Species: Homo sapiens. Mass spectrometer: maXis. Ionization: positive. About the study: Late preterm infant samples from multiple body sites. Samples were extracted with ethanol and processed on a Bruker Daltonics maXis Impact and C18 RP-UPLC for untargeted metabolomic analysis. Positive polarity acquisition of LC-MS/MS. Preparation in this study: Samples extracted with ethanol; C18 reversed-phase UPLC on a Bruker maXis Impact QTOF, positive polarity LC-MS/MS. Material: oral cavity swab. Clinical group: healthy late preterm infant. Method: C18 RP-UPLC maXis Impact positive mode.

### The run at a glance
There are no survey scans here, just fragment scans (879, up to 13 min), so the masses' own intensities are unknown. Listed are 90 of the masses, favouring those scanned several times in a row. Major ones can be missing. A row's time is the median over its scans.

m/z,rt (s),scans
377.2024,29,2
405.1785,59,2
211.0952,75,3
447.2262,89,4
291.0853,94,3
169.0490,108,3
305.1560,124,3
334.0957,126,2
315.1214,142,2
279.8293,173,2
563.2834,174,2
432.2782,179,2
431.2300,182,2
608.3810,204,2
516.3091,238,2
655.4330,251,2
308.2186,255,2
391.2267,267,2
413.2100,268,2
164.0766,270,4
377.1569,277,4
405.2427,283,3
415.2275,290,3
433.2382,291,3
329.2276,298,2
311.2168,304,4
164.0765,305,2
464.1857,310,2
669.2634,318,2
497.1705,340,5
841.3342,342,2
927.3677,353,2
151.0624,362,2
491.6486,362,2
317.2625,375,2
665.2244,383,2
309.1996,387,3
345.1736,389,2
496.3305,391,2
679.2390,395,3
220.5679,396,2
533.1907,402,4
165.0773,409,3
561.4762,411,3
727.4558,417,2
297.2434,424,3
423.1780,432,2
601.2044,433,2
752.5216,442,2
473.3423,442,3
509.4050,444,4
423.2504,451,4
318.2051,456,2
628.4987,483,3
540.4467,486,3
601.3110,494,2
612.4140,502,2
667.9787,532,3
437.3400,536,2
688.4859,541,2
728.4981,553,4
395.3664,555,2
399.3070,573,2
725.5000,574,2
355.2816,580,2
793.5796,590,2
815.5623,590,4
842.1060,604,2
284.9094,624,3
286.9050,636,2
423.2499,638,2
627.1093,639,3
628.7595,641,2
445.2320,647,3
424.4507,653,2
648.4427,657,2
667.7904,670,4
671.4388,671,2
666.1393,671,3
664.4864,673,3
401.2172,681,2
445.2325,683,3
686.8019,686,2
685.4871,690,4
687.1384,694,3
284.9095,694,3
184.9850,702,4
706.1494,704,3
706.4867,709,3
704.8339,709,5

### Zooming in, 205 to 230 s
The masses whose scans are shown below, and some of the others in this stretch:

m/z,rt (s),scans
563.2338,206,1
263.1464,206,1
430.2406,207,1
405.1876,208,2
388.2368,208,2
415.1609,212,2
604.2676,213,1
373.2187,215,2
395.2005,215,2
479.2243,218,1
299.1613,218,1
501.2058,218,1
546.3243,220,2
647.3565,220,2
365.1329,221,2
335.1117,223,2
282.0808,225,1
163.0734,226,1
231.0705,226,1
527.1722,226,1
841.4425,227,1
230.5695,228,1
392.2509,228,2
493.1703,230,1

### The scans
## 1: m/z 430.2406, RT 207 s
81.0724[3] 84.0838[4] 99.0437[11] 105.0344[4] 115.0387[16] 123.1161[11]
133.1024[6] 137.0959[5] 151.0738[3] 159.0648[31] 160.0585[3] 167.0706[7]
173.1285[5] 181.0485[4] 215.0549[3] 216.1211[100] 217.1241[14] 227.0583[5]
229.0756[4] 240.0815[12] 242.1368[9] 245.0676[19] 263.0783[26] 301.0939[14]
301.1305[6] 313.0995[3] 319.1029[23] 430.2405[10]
[M+H]+ of C21H35NO8; a weak lead is COC(=O)CCC(=O)OCCN1C(C)(C)CC(OC(=O)CCC(=O)OC)CC1(C)C or something close to it. Estimated probability 0.51.
Possible structures for C21H35NO8 [M+H]+ (probability): COC(=O)CCC(=O)OCCN1C(C)(C)CC(OC(=O)CCC(=O)OC)CC1(C)C, p=0.34 | CC1(C)CC(OC(=O)CCCC(=O)O)CC(C)(C)N1CCOC(=O)CCCC(=O)O (in silico), p=0.07 | other, p=0.59
Fragment ions: m/z 430.2405 C21H36NO8+ precursor | m/z 301.1305 C14H21O7+ | m/z 301.0939 C13H17O8+ | m/z 263.0783 C10H15O8+ | m/z 245.0676 C10H13O7+ | m/z 242.1368 C12H20NO4+ | m/z 216.1211 C10H18NO4+ | m/z 181.0485 C9H9O4+ | m/z 167.0706 C9H11O3+ | m/z 159.0648 C7H11O4+ | m/z 137.0959 C9H13O+ | m/z 133.1024 C10H13+ | m/z 123.1161 C9H15+ | m/z 115.0387 C5H7O3+ | m/z 105.0344 C7H5O+ | m/z 99.0437 C5H7O2+

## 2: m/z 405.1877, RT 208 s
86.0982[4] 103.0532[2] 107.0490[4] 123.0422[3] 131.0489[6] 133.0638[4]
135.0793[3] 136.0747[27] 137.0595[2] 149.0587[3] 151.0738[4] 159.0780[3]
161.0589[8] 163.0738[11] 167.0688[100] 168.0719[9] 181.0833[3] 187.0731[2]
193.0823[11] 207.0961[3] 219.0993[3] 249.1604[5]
Likely formula C22H28O7 ([M+H]+, ion C22H29O7+). Estimated probability 0.74.
Possible structures (probability): 5,5'-Dimethoxysecoisolariciresinol, COc1cc(CC(CO)C(CO)Cc2cc(OC)c(O)c(OC)c2)cc(OC)c1O as [M+H-H2O]+, p=0.14 | COc1cc(CCC(=O)CC(O)CCc2cc(OC)c(O)c(OC)c2)ccc1O as [M+H]+, p=0.07 | COc1cc(CCC2CC(O)CC(c3cc(OC)c(O)c(OC)c3)O2)ccc1O as [M+H]+, p=0.05 | other, p=0.74
Fragment ions: m/z 249.1604 C19H21+ | m/z 167.0688 C9H11O3+ | m/z 163.0738 C10H11O2+ | m/z 161.0589 C10H9O2+ | m/z 131.0489 C9H7O+

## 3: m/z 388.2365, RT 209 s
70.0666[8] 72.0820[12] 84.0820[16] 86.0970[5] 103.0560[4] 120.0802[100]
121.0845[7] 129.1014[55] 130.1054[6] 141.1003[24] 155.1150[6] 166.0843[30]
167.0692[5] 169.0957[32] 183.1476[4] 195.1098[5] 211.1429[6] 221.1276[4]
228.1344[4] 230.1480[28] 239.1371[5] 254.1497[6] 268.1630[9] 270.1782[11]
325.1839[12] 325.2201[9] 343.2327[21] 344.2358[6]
Low-mass fragments fit 84.0820 C5H10N+, 72.0820 C4H10N+, 70.0666 C4H8N+.

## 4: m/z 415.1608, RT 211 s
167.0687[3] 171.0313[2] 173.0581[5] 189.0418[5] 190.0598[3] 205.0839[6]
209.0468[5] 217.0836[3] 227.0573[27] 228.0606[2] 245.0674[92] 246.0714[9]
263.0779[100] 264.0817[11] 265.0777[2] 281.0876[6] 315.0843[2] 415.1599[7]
Ion formula probably C19H27O10+. May be an in-source fragment. Estimated probability 0.53.
Fragment ions: m/z 415.1599 C19H27O10+ precursor | m/z 281.0876 C10H17O9+ | m/z 263.0779 C10H15O8+ | m/z 245.0674 C10H13O7+ | m/z 205.0839 C12H13O3+ | m/z 173.0581 C11H9O2+

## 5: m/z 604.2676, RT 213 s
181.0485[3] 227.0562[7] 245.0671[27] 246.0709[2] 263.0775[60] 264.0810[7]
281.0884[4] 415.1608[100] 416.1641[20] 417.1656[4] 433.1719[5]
Ion formula probably C30H39N5NaO7+. Another ion of the same compound would help confirm this. Estimated probability 0.70.

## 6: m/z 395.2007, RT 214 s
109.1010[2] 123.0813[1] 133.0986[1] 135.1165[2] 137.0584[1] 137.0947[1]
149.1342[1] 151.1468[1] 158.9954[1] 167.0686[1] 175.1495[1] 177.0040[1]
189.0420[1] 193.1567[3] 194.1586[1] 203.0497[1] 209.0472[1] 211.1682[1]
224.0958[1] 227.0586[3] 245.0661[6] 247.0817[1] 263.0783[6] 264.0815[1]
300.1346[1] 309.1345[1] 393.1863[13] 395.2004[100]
Ion formula probably C19H32NaO7+. Another ion of the same compound would help confirm this.

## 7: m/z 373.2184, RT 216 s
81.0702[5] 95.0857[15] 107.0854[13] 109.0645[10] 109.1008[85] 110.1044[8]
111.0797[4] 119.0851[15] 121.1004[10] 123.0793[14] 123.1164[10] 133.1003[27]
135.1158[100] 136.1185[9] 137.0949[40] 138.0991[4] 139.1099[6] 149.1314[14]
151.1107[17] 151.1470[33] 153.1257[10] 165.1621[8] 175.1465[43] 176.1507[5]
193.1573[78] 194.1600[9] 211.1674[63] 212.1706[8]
Likely formula C19H32O7 ([M+H]+, ion C19H33O7+). Estimated probability 0.98. Class: Fatty Acyls.
Possible structures for C19H32O7 [M+H]+ (probability): CC1=CC(=O)CC(C)(C)C1CCC(C)OC1OC(CO)C(O)C(O)C1O, p=0.12 | other, p=0.88
Fragment ions: m/z 211.1674 C13H23O2+ | m/z 193.1573 C13H21O+ | m/z 175.1465 C13H19+ | m/z 165.1621 C12H21+ | m/z 153.1257 C10H17O+ | m/z 151.1470 C11H19+ | m/z 151.1107 C10H15O+ | m/z 149.1314 C11H17+ | m/z 139.1099 C9H15O+ | m/z 137.0949 C9H13O+ | m/z 135.1158 C10H15+ | m/z 133.1003 C10H13+ | m/z 123.1164 C9H15+ | m/z 123.0793 C8H11O+ | m/z 121.1004 C9H13+ | m/z 119.0851 C9H11+ | m/z 111.0797 C7H11O+ | m/z 109.1008 C8H13+ | m/z 109.0645 C7H9O+ | m/z 107.0854 C8H11+ | m/z 95.0857 C7H11+ | m/z 81.0702 C6H9+

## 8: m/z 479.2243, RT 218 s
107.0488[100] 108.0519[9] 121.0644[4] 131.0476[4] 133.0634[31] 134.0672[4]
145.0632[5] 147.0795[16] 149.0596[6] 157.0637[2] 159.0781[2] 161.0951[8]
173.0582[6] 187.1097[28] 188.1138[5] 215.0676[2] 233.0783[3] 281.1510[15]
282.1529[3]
[M+H]+ of C25H34O9; a weak lead is OCC1OC(OC(CCc2ccc(O)cc2)CC(O)CCc2ccc(O)cc2)C(O)C(O)C1O or something close to it. Estimated probability 0.51.
Possible structures for C25H34O9 [M+H]+ (probability): OCC1OC(OC(CCc2ccc(O)cc2)CC(O)CCc2ccc(O)cc2)C(O)C(O)C1O, p=0.24 | other, p=0.76
Fragment ions: m/z 281.1510 C19H21O2+ | m/z 187.1097 C13H15O+ | m/z 173.0582 C11H9O2+ | m/z 161.0951 C11H13O+ | m/z 149.0596 C9H9O2+ | m/z 147.0795 C10H11O+ | m/z 145.0632 C10H9O+ | m/z 133.0634 C9H9O+ | m/z 107.0488 C7H7O+

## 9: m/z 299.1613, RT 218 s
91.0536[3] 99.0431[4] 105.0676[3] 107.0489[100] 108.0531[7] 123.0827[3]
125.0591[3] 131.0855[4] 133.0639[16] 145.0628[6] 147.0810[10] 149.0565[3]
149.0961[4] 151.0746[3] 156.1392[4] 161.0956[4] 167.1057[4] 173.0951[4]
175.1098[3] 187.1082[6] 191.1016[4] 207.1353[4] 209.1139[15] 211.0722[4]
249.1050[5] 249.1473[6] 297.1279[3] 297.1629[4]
The ion is C19H23O3+. This scan alone may not settle the call. Estimated probability 0.96.
Fragment ions: m/z 249.1473 C15H21O3+ (loss of C4H2) | m/z 161.0956 C11H13O+ | m/z 149.0961 C10H13O+ | m/z 147.0810 C10H11O+ | m/z 145.0628 C10H9O+ | m/z 133.0639 C9H9O+ | m/z 131.0855 C10H11+ | m/z 107.0489 C7H7O+

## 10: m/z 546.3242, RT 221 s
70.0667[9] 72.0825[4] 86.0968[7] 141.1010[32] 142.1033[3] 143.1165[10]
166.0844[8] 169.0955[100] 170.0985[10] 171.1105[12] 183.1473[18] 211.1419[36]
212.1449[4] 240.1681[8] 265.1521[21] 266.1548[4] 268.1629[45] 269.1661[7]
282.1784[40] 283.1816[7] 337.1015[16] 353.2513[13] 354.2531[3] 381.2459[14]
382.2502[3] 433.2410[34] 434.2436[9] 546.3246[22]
[M+H]+ of C28H43N5O6; a weak lead is CCC(C)C(N)C(=O)N1CCCC1C(=O)NC(C)C(=O)NC(C(=O)NC(Cc1ccccc1)C(=O)O)C(C)C or something close to it. This scan alone may not settle the call. Estimated probability 0.52.
Possible structures for C28H43N5O6 [M+H]+ (probability): CCC(C)C(N)C(=O)N1CCCC1C(=O)NC(C)C(=O)NC(C(=O)NC(Cc1ccccc1)C(=O)O)C(C)C, p=0.37 | CC(C)CC(N)C(=O)N1CCCC1C(=O)NC(C)C(=O)NC(C(=O)NC(Cc1ccccc1)C(=O)O)C(C)C (in silico), p=0.03 | other, p=0.60
Fragment ions: m/z 546.3246 C28H44N5O6+ precursor | m/z 433.2410 C22H33N4O5+ | m/z 381.2459 C19H33N4O4+ | m/z 353.2513 C18H33N4O3+ | m/z 169.0955 C8H13N2O2+ | m/z 143.1165 C7H15N2O+ | m/z 141.1010 C7H13N2O+ | m/z 86.0968 C5H12N+ | m/z 70.0667 C4H8N+

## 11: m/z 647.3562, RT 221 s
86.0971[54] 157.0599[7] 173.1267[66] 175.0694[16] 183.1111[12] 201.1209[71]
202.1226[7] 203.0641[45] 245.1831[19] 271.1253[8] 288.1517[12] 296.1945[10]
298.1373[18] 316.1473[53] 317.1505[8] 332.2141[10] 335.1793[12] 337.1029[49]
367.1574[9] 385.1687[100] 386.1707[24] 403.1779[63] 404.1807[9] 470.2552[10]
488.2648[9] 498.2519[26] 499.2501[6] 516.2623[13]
Likely formula C28H50N6O11 ([M+H]+, ion C28H51N6O11+). This scan alone may not settle the call. Estimated probability 0.75.
Fragment ions: m/z 516.2623 C22H38N5O9+ | m/z 498.2519 C22H36N5O8+ | m/z 245.1831 C12H25N2O3+ | m/z 183.1111 C9H15N2O2+ | m/z 173.1267 C8H17N2O2+ | m/z 157.0599 C6H9N2O3+ | m/z 86.0971 C5H12N+

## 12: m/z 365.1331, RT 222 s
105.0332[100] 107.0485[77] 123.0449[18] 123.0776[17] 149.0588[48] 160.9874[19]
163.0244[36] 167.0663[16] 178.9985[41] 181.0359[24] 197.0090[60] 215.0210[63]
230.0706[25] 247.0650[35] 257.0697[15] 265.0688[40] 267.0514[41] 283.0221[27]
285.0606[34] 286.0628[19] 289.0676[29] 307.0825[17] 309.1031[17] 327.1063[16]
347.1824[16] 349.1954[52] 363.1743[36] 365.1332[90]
Ion formula probably C20H22NaO5+. This scan alone may not settle the call.

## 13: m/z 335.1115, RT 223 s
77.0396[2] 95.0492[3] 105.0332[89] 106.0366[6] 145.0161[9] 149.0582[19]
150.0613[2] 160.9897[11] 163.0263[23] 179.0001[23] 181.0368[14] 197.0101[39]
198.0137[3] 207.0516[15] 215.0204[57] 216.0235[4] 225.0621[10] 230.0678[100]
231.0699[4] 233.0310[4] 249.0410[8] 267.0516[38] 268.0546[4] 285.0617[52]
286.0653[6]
Reads as metal adduct ion. Estimated probability 0.52.

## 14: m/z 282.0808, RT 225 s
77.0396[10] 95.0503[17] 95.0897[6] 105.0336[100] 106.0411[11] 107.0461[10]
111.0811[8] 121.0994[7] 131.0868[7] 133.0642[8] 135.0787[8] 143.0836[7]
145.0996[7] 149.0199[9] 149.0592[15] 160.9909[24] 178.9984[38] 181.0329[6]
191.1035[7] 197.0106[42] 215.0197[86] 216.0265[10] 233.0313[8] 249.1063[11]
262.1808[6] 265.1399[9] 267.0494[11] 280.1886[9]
Reads as metal adduct ion. Estimated probability 0.51.

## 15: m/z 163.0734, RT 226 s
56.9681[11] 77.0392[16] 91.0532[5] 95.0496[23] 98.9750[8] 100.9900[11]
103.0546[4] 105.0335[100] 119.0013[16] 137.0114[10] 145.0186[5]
No annotation.

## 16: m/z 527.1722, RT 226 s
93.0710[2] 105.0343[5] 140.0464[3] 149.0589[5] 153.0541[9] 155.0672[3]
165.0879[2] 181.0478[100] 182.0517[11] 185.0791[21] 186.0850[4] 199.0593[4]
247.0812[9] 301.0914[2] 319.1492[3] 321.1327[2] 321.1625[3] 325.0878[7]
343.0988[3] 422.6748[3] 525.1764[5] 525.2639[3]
[M+H]+ of C24H30O13; a weak lead is COc1cc(C(=O)OCC2OC(Oc3cc(OC)c(OC)c(OC)c3)C(O)C(O)C2O)cc(OC)c1O or something close to it. Estimated probability 0.52. Class: Tannins.
Possible structures for C24H30O13 [M+H]+ (probability): COc1cc(C(=O)OCC2OC(Oc3cc(OC)c(OC)c(OC)c3)C(O)C(O)C2O)cc(OC)c1O, p=0.12 | COc1cc(OC)c(OC2OC(COC(=O)c3cc(OC)c(O)c(OC)c3)C(O)C(O)C2O)c(OC)c1 (in silico), p=0.04 | other, p=0.84
Fragment ions: m/z 325.0878 C15H17O8+ | m/z 247.0812 C10H15O7+ | m/z 199.0593 C9H11O5+ | m/z 185.0791 C9H13O4+ | m/z 181.0478 C9H9O4+ | m/z 153.0541 C8H9O3+ | m/z 149.0589 C9H9O2+ | m/z 105.0343 C7H5O+

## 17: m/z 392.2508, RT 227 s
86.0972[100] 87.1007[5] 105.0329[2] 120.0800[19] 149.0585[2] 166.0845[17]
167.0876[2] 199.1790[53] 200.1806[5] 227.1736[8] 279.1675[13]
[M+H]+ of C21H33N3O4; a weak lead is Leu-Leu-Phe, CC(C)CC(N)C(=O)NC(CC(C)C)C(=O)NC(Cc1ccccc1)C(=O)O or something close to it. Estimated probability 0.51. Class: Polypeptides. This scan alone may not settle the call.
Possible structures for C21H33N3O4 [M+H]+ (probability): Leu-Leu-Phe, CC(C)CC(N)C(=O)NC(CC(C)C)C(=O)NC(Cc1ccccc1)C(=O)O, p=0.17 | Ile-Leu-Phe, CCC(C)C(N)C(=O)NC(CC(C)C)C(=O)NC(Cc1ccccc1)C(=O)O, p=0.04 | Leu-Ile-Phe, CCC(C)C(NC(=O)C(N)CC(C)C)C(=O)NC(Cc1ccccc1)C(=O)O, p=0.04 | Ile-Ile-Phe, CCC(C)C(N)C(=O)NC(C(=O)NC(Cc1ccccc1)C(=O)O)C(C)CC, p=0.03 | other, p=0.72
Fragment ions: m/z 279.1675 C15H23N2O3+ | m/z 227.1736 C12H23N2O2+ | m/z 199.1790 C11H23N2O+ | m/z 166.0845 C9H12NO2+ | m/z 120.0800 C8H10N+ | m/z 86.0972 C5H12N+

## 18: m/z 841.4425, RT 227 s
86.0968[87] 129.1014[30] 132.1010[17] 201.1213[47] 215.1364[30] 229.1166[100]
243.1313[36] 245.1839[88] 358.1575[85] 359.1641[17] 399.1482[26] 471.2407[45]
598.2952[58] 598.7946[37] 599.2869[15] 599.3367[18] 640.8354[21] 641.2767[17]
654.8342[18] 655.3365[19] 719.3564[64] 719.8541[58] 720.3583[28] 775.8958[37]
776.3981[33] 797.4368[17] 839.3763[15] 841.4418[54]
Low-mass fragments fit 86.0968 C5H12N+.

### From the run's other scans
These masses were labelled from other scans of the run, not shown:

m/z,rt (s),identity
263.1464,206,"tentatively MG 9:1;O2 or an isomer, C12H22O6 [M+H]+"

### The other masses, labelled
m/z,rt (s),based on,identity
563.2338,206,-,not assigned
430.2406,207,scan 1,"tentatively COC(=O)CCC(=O)OCCN1C(C)(C)CC(OC(=O)CCC(=O)OC)CC1(C)C or an isomer, C21H35NO8 [M+H]+, usually a lab contaminant"
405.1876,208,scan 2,probably C22H28O7 [M+H]+
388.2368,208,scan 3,not assigned
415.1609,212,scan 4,tentatively C19H27O10+
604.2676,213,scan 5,tentatively C30H39N5NaO7+
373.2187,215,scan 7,probably C19H32O7 [M+H]+
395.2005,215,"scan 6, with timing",probably [M+Na]+ of the molecule that gives 373.2187 (C19H32O7)
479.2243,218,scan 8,"tentatively OCC1OC(OC(CCc2ccc(O)cc2)CC(O)CCc2ccc(O)cc2)C(O)C(O)C1O or an isomer, C25H34O9 [M+H]+"
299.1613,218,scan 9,probably C19H23O3+
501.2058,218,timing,probably [M+Na]+ of the molecule that gives 479.2243 (C25H34O9)
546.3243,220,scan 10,"tentatively CCC(C)C(N)C(=O)N1CCCC1C(=O)NC(C)C(=O)NC(C(=O)NC(Cc1ccccc1)C(=O)O)C(C)C or an isomer, C28H43N5O6 [M+H]+"
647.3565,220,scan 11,probably C28H50N6O11 [M+H]+
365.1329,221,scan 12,tentatively C20H22NaO5+
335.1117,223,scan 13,probably a metal adduct ion
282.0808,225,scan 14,probably a metal adduct ion
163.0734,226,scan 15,not assigned
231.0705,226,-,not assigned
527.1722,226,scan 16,"tentatively COc1cc(C(=O)OCC2OC(Oc3cc(OC)c(OC)c(OC)c3)C(O)C(O)C2O)cc(OC)c1O or an isomer, C24H30O13 [M+H]+"
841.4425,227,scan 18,not assigned
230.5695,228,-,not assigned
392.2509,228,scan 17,"tentatively Leu-Leu-Phe or an isomer, C21H33N3O4 [M+H]+"
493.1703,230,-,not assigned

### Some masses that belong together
- At 215 s, 2 masses probably come from one molecule, C19H32O7: 373.2187 [M+H]+ and 395.2005 [M+Na]+.
- At 218 s, 2 masses probably come from one molecule, tentatively OCC1OC(OC(CCc2ccc(O)cc2)CC(O)CCc2ccc(O)cc2)C(O)C(O)C1O or an isomer (C25H34O9): 479.2243 [M+H]+ and 501.2058 [M+Na]+.